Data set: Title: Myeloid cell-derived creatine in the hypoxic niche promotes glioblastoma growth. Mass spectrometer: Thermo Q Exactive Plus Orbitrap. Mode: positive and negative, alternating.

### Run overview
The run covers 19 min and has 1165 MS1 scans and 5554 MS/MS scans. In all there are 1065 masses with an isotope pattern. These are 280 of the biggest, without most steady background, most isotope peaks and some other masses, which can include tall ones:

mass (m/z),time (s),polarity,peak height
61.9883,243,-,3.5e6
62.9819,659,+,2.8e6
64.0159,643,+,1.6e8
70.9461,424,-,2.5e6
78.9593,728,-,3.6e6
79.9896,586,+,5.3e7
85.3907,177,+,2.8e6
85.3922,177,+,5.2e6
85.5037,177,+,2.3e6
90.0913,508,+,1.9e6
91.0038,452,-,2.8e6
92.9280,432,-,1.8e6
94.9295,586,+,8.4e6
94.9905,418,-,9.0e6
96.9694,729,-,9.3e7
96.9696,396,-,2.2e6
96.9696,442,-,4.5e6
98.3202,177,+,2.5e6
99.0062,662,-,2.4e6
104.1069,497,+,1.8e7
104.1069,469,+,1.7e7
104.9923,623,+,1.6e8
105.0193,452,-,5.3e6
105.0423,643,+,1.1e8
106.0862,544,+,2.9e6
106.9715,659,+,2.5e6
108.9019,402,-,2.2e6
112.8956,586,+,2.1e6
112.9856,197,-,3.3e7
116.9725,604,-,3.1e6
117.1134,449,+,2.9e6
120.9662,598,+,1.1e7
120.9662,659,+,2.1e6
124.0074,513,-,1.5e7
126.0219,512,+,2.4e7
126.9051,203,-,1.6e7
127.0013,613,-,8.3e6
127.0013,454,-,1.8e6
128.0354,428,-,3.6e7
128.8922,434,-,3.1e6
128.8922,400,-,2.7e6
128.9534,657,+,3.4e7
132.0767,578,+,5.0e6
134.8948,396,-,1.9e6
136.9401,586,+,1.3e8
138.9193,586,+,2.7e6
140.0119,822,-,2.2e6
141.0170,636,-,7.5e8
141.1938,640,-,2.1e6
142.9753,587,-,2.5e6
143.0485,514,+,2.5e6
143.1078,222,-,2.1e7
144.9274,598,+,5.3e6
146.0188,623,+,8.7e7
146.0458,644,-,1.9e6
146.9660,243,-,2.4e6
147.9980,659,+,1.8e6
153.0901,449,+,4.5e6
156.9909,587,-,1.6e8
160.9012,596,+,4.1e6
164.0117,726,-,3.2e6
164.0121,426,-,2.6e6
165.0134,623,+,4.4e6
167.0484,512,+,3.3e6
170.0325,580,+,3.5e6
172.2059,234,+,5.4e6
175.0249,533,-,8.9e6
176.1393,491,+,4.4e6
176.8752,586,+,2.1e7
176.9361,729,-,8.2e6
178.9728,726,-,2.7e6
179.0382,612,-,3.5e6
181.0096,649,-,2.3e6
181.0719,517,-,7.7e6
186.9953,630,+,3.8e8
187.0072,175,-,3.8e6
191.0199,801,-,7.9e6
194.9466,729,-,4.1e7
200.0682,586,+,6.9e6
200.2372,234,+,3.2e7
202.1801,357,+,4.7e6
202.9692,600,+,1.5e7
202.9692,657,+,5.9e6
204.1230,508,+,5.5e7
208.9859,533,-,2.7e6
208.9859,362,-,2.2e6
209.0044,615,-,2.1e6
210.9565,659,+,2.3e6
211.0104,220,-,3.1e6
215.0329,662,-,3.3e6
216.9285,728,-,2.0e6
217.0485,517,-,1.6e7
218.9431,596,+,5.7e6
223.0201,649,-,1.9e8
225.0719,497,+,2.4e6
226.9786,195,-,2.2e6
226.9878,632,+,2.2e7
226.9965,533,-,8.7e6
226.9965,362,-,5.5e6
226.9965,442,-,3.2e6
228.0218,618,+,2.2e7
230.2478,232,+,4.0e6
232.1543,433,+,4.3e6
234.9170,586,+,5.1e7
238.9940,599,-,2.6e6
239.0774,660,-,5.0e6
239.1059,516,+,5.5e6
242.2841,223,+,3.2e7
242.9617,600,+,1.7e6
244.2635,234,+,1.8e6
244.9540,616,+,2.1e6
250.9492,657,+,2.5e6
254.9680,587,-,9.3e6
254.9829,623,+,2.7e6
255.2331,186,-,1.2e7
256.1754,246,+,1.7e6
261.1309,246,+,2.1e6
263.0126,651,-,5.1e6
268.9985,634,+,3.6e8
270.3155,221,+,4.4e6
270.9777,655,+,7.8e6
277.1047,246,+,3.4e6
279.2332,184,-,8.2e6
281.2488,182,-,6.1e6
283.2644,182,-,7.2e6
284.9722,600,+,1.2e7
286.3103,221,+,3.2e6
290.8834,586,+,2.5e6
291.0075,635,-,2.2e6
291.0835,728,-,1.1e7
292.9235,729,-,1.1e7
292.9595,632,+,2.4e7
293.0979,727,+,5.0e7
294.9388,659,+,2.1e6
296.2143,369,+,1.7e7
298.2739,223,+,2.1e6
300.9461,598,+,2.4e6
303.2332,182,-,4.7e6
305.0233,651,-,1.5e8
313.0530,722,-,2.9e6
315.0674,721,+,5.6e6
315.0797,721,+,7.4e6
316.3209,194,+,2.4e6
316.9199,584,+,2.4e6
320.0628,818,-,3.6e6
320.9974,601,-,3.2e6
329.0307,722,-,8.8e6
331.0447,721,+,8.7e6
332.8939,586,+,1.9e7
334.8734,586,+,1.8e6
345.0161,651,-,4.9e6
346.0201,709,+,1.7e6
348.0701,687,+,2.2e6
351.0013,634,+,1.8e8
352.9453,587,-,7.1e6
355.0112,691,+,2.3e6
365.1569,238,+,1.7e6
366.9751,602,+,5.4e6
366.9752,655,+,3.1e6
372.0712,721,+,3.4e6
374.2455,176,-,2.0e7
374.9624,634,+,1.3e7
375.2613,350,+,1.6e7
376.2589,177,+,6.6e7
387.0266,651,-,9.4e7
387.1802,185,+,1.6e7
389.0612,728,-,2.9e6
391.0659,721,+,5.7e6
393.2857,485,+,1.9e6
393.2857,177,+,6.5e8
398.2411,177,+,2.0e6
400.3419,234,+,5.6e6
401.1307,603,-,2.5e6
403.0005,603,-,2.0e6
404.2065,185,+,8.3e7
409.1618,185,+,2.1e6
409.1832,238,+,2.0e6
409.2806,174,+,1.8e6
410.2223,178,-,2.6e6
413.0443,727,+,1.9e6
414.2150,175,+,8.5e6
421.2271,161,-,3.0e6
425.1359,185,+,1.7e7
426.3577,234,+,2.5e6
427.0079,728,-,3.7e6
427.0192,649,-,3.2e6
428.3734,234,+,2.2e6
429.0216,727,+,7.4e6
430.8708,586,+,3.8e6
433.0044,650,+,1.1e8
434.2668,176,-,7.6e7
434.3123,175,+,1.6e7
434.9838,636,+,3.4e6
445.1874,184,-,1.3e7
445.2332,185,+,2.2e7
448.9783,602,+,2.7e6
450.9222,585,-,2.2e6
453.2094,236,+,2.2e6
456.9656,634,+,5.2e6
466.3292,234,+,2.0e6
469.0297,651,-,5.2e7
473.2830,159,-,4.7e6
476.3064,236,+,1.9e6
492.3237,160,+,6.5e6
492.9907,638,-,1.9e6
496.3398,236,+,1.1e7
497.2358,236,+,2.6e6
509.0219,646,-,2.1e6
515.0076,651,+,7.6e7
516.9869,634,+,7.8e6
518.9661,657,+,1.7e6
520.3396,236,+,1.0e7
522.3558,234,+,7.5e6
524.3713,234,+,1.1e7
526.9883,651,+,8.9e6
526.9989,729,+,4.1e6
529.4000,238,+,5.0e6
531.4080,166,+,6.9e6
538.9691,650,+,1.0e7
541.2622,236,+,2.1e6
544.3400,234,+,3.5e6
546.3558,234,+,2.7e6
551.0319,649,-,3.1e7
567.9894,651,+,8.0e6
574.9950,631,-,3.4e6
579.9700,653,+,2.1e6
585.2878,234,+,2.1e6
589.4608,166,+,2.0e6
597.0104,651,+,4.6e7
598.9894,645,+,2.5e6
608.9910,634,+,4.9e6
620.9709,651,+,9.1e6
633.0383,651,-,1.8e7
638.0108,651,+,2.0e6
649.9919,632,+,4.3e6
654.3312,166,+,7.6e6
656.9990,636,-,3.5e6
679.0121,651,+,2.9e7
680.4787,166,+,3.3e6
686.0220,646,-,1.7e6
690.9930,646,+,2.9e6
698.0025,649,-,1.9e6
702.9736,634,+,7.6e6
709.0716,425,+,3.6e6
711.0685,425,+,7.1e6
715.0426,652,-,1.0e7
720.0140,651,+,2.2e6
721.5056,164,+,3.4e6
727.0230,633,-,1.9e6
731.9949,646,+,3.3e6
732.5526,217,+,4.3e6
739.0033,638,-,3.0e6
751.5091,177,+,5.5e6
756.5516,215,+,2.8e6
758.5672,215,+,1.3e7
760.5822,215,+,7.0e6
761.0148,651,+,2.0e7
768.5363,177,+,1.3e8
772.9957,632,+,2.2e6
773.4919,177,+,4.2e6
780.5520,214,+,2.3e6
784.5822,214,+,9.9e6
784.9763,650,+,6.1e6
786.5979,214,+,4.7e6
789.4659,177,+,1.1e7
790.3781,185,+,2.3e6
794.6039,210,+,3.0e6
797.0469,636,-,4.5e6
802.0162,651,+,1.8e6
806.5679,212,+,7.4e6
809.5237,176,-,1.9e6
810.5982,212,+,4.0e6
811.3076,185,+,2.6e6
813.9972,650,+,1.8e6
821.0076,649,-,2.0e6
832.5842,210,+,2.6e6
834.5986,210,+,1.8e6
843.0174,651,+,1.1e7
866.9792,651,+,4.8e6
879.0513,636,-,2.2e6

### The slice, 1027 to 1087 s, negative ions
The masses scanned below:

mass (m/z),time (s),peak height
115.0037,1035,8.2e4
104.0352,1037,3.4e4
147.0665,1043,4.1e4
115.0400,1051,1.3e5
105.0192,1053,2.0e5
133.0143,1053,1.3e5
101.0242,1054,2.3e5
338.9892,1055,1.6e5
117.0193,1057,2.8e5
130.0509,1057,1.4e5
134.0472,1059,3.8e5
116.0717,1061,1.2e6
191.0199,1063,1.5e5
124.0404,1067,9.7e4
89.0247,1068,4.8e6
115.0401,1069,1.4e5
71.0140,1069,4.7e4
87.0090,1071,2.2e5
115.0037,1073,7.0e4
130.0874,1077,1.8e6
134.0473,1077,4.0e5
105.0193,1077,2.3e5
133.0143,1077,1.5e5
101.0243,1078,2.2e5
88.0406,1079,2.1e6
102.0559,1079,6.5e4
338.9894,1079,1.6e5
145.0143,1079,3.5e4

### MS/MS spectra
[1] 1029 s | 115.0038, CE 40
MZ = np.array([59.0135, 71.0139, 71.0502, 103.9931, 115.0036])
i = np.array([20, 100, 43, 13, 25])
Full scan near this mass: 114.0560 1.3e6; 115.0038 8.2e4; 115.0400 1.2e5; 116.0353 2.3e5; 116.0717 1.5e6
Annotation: [M-H]- of C4H4O4; a weak lead is Fumaric acid, O=C(O)C=CC(=O)O or something close to it. The spectrum may be mixed.
Peaks: 59.0135 C2H3O2- loss of C2O2 | 71.0139 C3H3O2- loss of CO2 | 115.0036 C4H3O4- (precursor)
Chance of each structure for C4H4O4 [M-H]-: Fumaric acid, O=C(O)C=CC(=O)O (0.45) | other (0.55)

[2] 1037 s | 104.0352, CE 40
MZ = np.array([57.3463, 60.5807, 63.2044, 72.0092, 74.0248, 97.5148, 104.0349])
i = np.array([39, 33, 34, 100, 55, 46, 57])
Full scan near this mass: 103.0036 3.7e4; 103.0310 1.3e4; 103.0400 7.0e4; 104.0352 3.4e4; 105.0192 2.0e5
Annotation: [M-H]- of C3H7NO3; a weak lead is SERINE, NC(CO)C(=O)O or something close to it. Class: Carboxylic acids and derivatives.
Peaks: 72.0092 C2H2NO2- loss of CH4O | 74.0248 C2H4NO2- loss of CH2O | 104.0349 C3H6NO3- (precursor)
Chance of each structure for C3H7NO3 [M-H]-: SERINE, NC(CO)C(=O)O (0.44) | other (0.56)

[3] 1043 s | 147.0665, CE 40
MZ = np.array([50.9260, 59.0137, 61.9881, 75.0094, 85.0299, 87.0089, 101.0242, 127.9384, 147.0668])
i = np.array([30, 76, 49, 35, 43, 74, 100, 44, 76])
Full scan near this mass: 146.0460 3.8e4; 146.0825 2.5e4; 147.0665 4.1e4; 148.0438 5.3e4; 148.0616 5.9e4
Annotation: Composition C6H11O4-; not identified further.
Peaks: 59.0137 C2H3O2- loss of C4H8O2 | 75.0094 C2H3O3- loss of C4H8O | 85.0299 C4H5O2- loss of C2H6O2 | 87.0089 C3H3O3- loss of C3H8O | 101.0242 C4H5O3- loss of C2H6O | 147.0668 C6H11O4- (precursor)

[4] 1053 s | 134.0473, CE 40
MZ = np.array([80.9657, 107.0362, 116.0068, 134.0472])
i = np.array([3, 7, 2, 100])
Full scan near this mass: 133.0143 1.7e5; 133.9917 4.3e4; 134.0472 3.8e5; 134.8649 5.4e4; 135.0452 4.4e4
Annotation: Composition C5H4N5-; not identified further.
Peaks: 107.0362 C4H3N4- loss of HCN | 134.0472 C5H4N5- (precursor)

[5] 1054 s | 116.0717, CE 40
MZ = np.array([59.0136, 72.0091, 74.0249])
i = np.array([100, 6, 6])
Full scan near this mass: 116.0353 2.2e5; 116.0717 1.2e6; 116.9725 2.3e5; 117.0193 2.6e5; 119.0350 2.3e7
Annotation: Composition C5H10NO2-; not identified further.
Peaks: 59.0136 C2H3O2- loss of C3H7N | 72.0091 C2H2NO2- loss of C3H8 | 74.0249 C2H4NO2- loss of C3H6

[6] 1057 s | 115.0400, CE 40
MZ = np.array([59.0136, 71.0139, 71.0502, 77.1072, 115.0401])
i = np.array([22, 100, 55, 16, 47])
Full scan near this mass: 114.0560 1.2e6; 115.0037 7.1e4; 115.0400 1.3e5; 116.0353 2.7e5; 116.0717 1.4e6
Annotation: Likely formula C5H8O3 ([M-H]-, ion C5H7O3-).
Peaks: 59.0136 C2H3O2- loss of C3H4O | 71.0139 C3H3O2- loss of C2H4O | 71.0502 C4H7O- loss of CO2 | 115.0401 C5H7O3- (precursor)
Chance of each structure for C5H8O3 [M-H]-: 5-oxopentanoate, O=CCCCC(=O)O (0.15) | 4-methyloxetane-2-carboxylic acid, CC1CC(C(=O)O)O1 (0.12) | 4-(1-hydroxyethyl)oxetan-2-one, CC(O)C1CC(=O)O1 (0.05) | other (0.68)

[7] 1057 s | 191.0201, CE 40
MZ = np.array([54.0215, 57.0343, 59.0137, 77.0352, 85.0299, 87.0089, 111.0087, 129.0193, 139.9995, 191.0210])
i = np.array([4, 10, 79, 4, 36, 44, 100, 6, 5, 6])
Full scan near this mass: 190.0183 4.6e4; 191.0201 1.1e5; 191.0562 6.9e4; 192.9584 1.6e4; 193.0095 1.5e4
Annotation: Formula C6H8O7, ion [M-H]-. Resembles Citric acid (OC(=O)C(O)(CC(=O)O)CC(=O)O) but not peak for peak; possibly an isomer. Belongs to Carboxylic acids and derivatives.
Peaks: 57.0343 C3H5O- | 59.0137 C2H3O2- | 85.0299 C4H5O2- | 87.0089 C3H3O3- | 111.0087 C5H3O3- loss of CH4O4 | 129.0193 C5H5O4- loss of CH2O3 | 191.0210 C6H7O7- (precursor)

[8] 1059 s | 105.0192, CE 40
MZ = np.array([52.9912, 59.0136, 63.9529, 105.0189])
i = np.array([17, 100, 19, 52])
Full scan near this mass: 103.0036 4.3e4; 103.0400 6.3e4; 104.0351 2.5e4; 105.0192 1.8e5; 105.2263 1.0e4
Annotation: Composition C3H5O4-; not identified further.
Peaks: 59.0136 C2H3O2- loss of CH2O2 | 105.0189 C3H5O4- (precursor)

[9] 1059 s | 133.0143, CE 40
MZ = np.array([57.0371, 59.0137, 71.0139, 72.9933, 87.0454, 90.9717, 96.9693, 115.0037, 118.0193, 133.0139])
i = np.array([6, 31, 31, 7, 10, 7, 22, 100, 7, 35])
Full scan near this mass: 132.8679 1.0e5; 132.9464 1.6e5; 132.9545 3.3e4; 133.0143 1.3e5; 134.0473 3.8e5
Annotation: Composition C4H5O5-; not identified further.
Peaks: 59.0137 C2H3O2- loss of C2H2O3 | 71.0139 C3H3O2- loss of CH2O3 | 72.9933 C2HO3- loss of C2H4O2 | 115.0037 C4H3O4- loss of H2O | 133.0139 C4H5O5- (precursor)

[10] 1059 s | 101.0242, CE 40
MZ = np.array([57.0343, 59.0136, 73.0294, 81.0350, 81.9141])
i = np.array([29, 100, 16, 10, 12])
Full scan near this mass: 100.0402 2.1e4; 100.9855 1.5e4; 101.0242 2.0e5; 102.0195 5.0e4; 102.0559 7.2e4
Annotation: Composition C4H5O3-; not identified further.
Peaks: 57.0343 C3H5O- loss of CO2 | 59.0136 C2H3O2- loss of C2H2O | 73.0294 C3H5O2- loss of CO

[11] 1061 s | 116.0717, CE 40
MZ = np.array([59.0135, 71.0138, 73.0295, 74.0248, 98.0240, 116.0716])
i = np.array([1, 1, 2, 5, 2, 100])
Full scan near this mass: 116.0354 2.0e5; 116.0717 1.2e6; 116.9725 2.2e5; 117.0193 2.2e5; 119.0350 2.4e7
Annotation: Composition C5H10NO2-; not identified further.
Peaks: 59.0135 C2H3O2- loss of C3H7N | 71.0138 C3H3O2- loss of C2H7N | 73.0295 C3H5O2- loss of C2H5N | 74.0248 C2H4NO2- loss of C3H6 | 116.0716 C5H10NO2- (precursor)

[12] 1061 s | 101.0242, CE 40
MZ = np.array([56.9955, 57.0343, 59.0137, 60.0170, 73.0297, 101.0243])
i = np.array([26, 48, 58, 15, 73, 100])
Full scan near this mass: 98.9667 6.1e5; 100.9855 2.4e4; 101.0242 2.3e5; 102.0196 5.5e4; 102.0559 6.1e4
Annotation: Composition C4H5O3-; not identified further.
Peaks: 57.0343 C3H5O- loss of CO2 | 59.0137 C2H3O2- loss of C2H2O | 73.0297 C3H5O2- loss of CO | 101.0243 C4H5O3- (precursor)

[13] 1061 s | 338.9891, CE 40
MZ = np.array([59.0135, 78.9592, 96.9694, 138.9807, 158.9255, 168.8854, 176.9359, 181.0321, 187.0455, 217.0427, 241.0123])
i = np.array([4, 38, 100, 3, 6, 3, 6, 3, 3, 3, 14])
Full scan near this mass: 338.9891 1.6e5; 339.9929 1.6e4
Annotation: Likely formula C6H14O12P2 ([M-H]-, ion C6H13O12P2-). Class: Organooxygen compounds.
Peaks: 78.9592 O3P- | 96.9694 H2O4P- | 241.0123 C6H10O8P- loss of H3PO4

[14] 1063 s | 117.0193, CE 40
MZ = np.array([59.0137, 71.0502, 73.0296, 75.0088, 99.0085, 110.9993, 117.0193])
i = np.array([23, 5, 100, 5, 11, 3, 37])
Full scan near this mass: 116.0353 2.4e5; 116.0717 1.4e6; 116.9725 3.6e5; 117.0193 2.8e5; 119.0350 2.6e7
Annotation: Composition C4H5O4-; not identified further.
Peaks: 59.0137 C2H3O2- loss of C2H2O2 | 73.0296 C3H5O2- loss of CO2 | 75.0088 C2H3O3- loss of C2H2O | 99.0085 C4H3O3- loss of H2O | 117.0193 C4H5O4- (precursor)

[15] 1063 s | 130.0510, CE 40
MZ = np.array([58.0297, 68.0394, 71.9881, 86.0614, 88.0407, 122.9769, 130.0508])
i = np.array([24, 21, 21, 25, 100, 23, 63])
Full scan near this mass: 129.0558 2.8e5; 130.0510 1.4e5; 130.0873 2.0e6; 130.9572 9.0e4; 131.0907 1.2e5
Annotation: Likely formula C5H9NO3 ([M-H]-, ion C5H8NO3-). Class: Carboxylic acids and derivatives.
Peaks: 58.0297 C2H4NO- loss of C3H4O2 | 86.0614 C4H8NO- loss of CO2 | 88.0407 C3H6NO2- loss of C2H2O | 130.0508 C5H8NO3- (precursor)
Chance of each structure for C5H9NO3 [M-H]-: N-acetylalanine, CC(=O)NC(C)C(=O)O (0.24) | N-Acetyl-beta-alanine, CC(=O)NCCC(=O)O (0.17) | other (0.59)

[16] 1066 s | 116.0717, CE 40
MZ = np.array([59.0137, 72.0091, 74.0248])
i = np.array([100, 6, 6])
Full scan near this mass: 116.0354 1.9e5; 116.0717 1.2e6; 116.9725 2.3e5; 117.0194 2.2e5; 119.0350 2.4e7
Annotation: Composition C5H10NO2-; not identified further.
Peaks: 59.0137 C2H3O2- loss of C3H7N | 72.0091 C2H2NO2- loss of C3H8 | 74.0248 C2H4NO2- loss of C3H6

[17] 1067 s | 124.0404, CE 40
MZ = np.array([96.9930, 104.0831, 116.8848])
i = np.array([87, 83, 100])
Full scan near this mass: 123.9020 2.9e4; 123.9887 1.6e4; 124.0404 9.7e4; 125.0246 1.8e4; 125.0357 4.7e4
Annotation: Composition C6H6NO2-; not identified further. Some main peaks are unassigned, so the spectrum may be mixed.

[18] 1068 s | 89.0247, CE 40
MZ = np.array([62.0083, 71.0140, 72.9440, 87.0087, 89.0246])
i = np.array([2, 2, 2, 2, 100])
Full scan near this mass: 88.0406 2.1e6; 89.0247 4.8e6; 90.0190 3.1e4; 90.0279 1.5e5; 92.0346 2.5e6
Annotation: Likely formula C3H6O3 ([M-H]-, ion C3H5O3-).

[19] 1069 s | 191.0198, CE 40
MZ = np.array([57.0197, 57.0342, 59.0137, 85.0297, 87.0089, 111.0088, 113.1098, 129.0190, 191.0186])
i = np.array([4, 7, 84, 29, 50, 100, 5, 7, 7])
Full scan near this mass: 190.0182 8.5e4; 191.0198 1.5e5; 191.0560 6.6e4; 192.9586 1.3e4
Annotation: [M-H]- of C6H8O7. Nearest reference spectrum Citric acid, O=C(O)CC(O)(CC(=O)O)C(=O)O; the fit is partial, so an isomer is as likely. Compound class: Carboxylic acids and derivatives.
Peaks: 57.0342 C3H5O- | 59.0137 C2H3O2- | 85.0297 C4H5O2- | 87.0089 C3H3O3- | 111.0088 C5H3O3- loss of CH4O4 | 129.0190 C5H5O4- loss of CH2O3 | 191.0186 C6H7O7- (precursor)

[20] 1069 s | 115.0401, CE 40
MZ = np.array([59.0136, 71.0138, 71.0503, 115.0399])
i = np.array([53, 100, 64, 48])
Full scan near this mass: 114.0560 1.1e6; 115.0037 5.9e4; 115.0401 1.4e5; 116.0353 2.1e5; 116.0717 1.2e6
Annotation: Likely formula C5H8O3 ([M-H]-, ion C5H7O3-).
Peaks: 59.0136 C2H3O2- loss of C3H4O | 71.0138 C3H3O2- loss of C2H4O | 71.0503 C4H7O- loss of CO2 | 115.0399 C5H7O3- (precursor)
Chance of each structure for C5H8O3 [M-H]-: 5-oxopentanoate, O=CCCCC(=O)O (0.22) | other (0.78)

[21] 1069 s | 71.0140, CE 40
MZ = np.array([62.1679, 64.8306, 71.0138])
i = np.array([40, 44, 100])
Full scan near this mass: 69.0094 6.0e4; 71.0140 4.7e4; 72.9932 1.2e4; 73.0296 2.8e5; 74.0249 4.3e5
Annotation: Composition C3H3O2-; not identified further. Possibly formed in the source.

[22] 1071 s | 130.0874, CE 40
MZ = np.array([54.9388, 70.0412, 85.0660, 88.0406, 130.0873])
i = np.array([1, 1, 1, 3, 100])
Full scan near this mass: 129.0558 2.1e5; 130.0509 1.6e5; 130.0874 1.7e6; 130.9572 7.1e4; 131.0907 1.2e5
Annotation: Composition C6H12NO2-; not identified further.
Peaks: 85.0660 C5H9O- loss of CH3NO | 88.0406 C3H6NO2- loss of C3H6 | 130.0873 C6H12NO2- (precursor)

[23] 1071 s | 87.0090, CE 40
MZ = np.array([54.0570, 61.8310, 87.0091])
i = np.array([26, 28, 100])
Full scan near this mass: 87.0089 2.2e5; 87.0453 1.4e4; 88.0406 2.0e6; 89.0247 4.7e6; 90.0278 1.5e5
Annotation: Composition C3H3O3-; not identified further. A better scan would help confirm this.

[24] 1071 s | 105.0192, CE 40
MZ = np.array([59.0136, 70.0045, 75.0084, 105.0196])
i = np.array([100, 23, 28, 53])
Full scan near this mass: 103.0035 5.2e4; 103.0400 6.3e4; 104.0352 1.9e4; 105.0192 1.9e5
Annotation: Composition C3H5O4-; not identified further.
Peaks: 59.0136 C2H3O2- loss of CH2O2 | 75.0084 C2H3O3- loss of CH2O | 105.0196 C3H5O4- (precursor)

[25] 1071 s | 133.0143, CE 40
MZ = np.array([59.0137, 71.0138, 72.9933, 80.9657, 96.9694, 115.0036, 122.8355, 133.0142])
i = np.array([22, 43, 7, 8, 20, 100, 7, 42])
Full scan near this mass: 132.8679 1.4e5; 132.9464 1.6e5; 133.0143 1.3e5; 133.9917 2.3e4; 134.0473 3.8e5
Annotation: Composition C4H5O5-; not identified further.
Peaks: 59.0137 C2H3O2- loss of C2H2O3 | 71.0138 C3H3O2- loss of CH2O3 | 72.9933 C2HO3- loss of C2H4O2 | 115.0036 C4H3O4- loss of H2O | 133.0142 C4H5O5- (precursor)

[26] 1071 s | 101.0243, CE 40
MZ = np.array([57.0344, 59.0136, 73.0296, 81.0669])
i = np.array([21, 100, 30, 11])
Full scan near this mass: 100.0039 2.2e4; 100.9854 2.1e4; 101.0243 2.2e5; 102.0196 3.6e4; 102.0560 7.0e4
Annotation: Composition C4H5O3-; not identified further.
Peaks: 57.0344 C3H5O- loss of CO2 | 59.0136 C2H3O2- loss of C2H2O | 73.0296 C3H5O2- loss of CO

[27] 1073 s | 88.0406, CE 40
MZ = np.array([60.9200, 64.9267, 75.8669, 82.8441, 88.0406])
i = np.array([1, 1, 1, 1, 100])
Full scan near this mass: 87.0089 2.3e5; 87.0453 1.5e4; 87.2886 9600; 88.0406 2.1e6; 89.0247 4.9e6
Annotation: Composition C3H6NO2-; not identified further. Possibly formed in the source.

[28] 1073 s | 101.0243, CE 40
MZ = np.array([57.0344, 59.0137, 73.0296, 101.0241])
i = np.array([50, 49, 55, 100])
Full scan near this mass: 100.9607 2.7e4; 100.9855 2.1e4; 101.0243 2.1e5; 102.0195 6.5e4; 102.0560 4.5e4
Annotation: Composition C4H5O3-; not identified further.
Peaks: 57.0344 C3H5O- loss of CO2 | 59.0137 C2H3O2- loss of C2H2O | 73.0296 C3H5O2- loss of CO | 101.0241 C4H5O3- (precursor)

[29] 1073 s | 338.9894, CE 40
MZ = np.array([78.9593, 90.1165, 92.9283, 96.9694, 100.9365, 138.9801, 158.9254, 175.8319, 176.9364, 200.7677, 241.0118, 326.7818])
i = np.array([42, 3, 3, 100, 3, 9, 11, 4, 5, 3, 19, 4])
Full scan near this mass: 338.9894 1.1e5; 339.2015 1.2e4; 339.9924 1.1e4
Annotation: Likely formula C6H14O12P2 ([M-H]-, ion C6H13O12P2-). Class: Organooxygen compounds.
Peaks: 78.9593 O3P- | 96.9694 H2O4P- | 138.9801 C2H4O5P- | 241.0118 C6H10O8P- loss of H3PO4

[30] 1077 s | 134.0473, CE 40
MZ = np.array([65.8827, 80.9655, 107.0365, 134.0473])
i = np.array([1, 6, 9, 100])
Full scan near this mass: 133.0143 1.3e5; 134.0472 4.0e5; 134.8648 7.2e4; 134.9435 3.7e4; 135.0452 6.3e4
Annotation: Composition C5H4N5-; not identified further.
Peaks: 107.0365 C4H3N4- loss of HCN | 134.0473 C5H4N5- (precursor)

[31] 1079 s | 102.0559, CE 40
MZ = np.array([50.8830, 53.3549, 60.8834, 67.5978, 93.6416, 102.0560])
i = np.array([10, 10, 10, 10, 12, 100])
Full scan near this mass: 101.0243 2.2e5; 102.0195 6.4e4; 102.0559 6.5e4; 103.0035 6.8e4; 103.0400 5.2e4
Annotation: Composition C4H8NO2-; not identified further. A better scan would help confirm this. The spectrum may be mixed.

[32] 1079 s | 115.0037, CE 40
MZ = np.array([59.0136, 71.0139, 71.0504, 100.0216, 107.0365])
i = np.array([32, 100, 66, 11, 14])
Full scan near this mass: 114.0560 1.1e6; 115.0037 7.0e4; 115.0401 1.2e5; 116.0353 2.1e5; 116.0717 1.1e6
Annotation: [M-H]- of C4H4O4; a weak lead is Fumaric acid, O=C(O)C=CC(=O)O or something close to it. The spectrum may be mixed.
Peaks: 59.0136 C2H3O2- loss of C2O2 | 71.0139 C3H3O2- loss of CO2
Chance of each structure for C4H4O4 [M-H]-: Fumaric acid, O=C(O)C=CC(=O)O (0.44) | other (0.56)

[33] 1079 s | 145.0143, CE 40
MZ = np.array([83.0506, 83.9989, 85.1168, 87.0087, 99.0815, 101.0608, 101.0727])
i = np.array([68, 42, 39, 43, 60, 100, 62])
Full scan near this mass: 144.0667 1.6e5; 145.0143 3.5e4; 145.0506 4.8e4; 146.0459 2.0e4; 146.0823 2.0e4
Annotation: Ion formula probably C5H5O5-. The spectrum may be mixed.

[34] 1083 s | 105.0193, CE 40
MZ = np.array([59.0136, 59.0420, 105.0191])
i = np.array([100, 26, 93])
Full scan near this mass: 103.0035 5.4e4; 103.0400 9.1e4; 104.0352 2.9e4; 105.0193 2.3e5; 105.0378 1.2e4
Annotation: Composition C3H5O4-; not identified further.
Peaks: 59.0136 C2H3O2- loss of CH2O2 | 105.0191 C3H5O4- (precursor)

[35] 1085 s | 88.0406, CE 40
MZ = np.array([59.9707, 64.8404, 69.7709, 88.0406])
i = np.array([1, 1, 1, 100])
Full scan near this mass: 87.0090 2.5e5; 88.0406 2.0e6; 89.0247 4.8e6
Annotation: Composition C3H6NO2-; not identified further. A better scan would help confirm this.

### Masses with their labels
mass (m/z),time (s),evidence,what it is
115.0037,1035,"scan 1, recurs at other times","tentatively Fumaric acid or an isomer, C4H4O4 [M-H]- (the spectrum may be mixed) (perhaps background, or a peak's tail)"
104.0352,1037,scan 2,"tentatively SERINE or an isomer, C3H7NO3 [M-H]-"
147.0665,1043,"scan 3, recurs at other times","C6H11O4- (perhaps background, or a peak's tail)"
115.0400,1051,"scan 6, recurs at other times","probably C5H8O3 [M-H]- (perhaps background, or a peak's tail)"
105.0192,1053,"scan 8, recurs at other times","C3H5O4- (perhaps background, or a peak's tail)"
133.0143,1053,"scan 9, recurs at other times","C4H5O5- (perhaps background, or a peak's tail)"
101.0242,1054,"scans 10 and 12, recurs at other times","C4H5O3- (perhaps background, or a peak's tail)"
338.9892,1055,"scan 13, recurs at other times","probably C6H14O12P2 [M-H]- (perhaps background, or a peak's tail)"
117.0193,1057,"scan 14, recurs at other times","C4H5O4- (perhaps background, or a peak's tail)"
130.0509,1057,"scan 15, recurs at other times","probably C5H9NO3 [M-H]- (perhaps background, or a peak's tail)"
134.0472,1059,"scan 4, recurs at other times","C5H4N5- (perhaps background, or a peak's tail)"
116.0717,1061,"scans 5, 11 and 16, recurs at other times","C5H10NO2- (perhaps background, or a peak's tail)"
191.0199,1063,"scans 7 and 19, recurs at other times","tentatively Citric acid or an isomer, C6H8O7 [M-H]- (perhaps background, or a peak's tail)"
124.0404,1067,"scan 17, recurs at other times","probably C6H6NO2- (the spectrum may be mixed) (perhaps background, or a peak's tail)"
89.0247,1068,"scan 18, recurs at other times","probably C3H6O3 [M-H]- (perhaps background, or a peak's tail)"
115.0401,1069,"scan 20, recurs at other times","probably C5H8O3 [M-H]- (perhaps background, or a peak's tail)"
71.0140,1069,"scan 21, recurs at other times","probably C3H3O2- (perhaps background, or a peak's tail)"
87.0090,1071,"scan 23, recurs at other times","probably C3H3O3- (perhaps background, or a peak's tail)"
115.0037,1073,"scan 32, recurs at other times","tentatively Fumaric acid or an isomer, C4H4O4 [M-H]- (the spectrum may be mixed) (perhaps background, or a peak's tail)"
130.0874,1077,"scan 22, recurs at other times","C6H12NO2- (perhaps background, or a peak's tail)"
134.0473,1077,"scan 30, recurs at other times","C5H4N5- (perhaps background, or a peak's tail)"
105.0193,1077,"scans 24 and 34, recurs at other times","C3H5O4- (perhaps background, or a peak's tail)"
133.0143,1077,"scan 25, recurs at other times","C4H5O5- (perhaps background, or a peak's tail)"
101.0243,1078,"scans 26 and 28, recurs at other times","C4H5O3- (perhaps background, or a peak's tail)"
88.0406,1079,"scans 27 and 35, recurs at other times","probably C3H6NO2- (perhaps background, or a peak's tail)"
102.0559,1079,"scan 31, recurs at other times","probably C4H8NO2- (the spectrum may be mixed) (perhaps background, or a peak's tail)"
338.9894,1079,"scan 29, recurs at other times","probably C6H14O12P2 [M-H]- (perhaps background, or a peak's tail)"
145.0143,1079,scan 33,tentatively C5H5O5- (the spectrum may be mixed)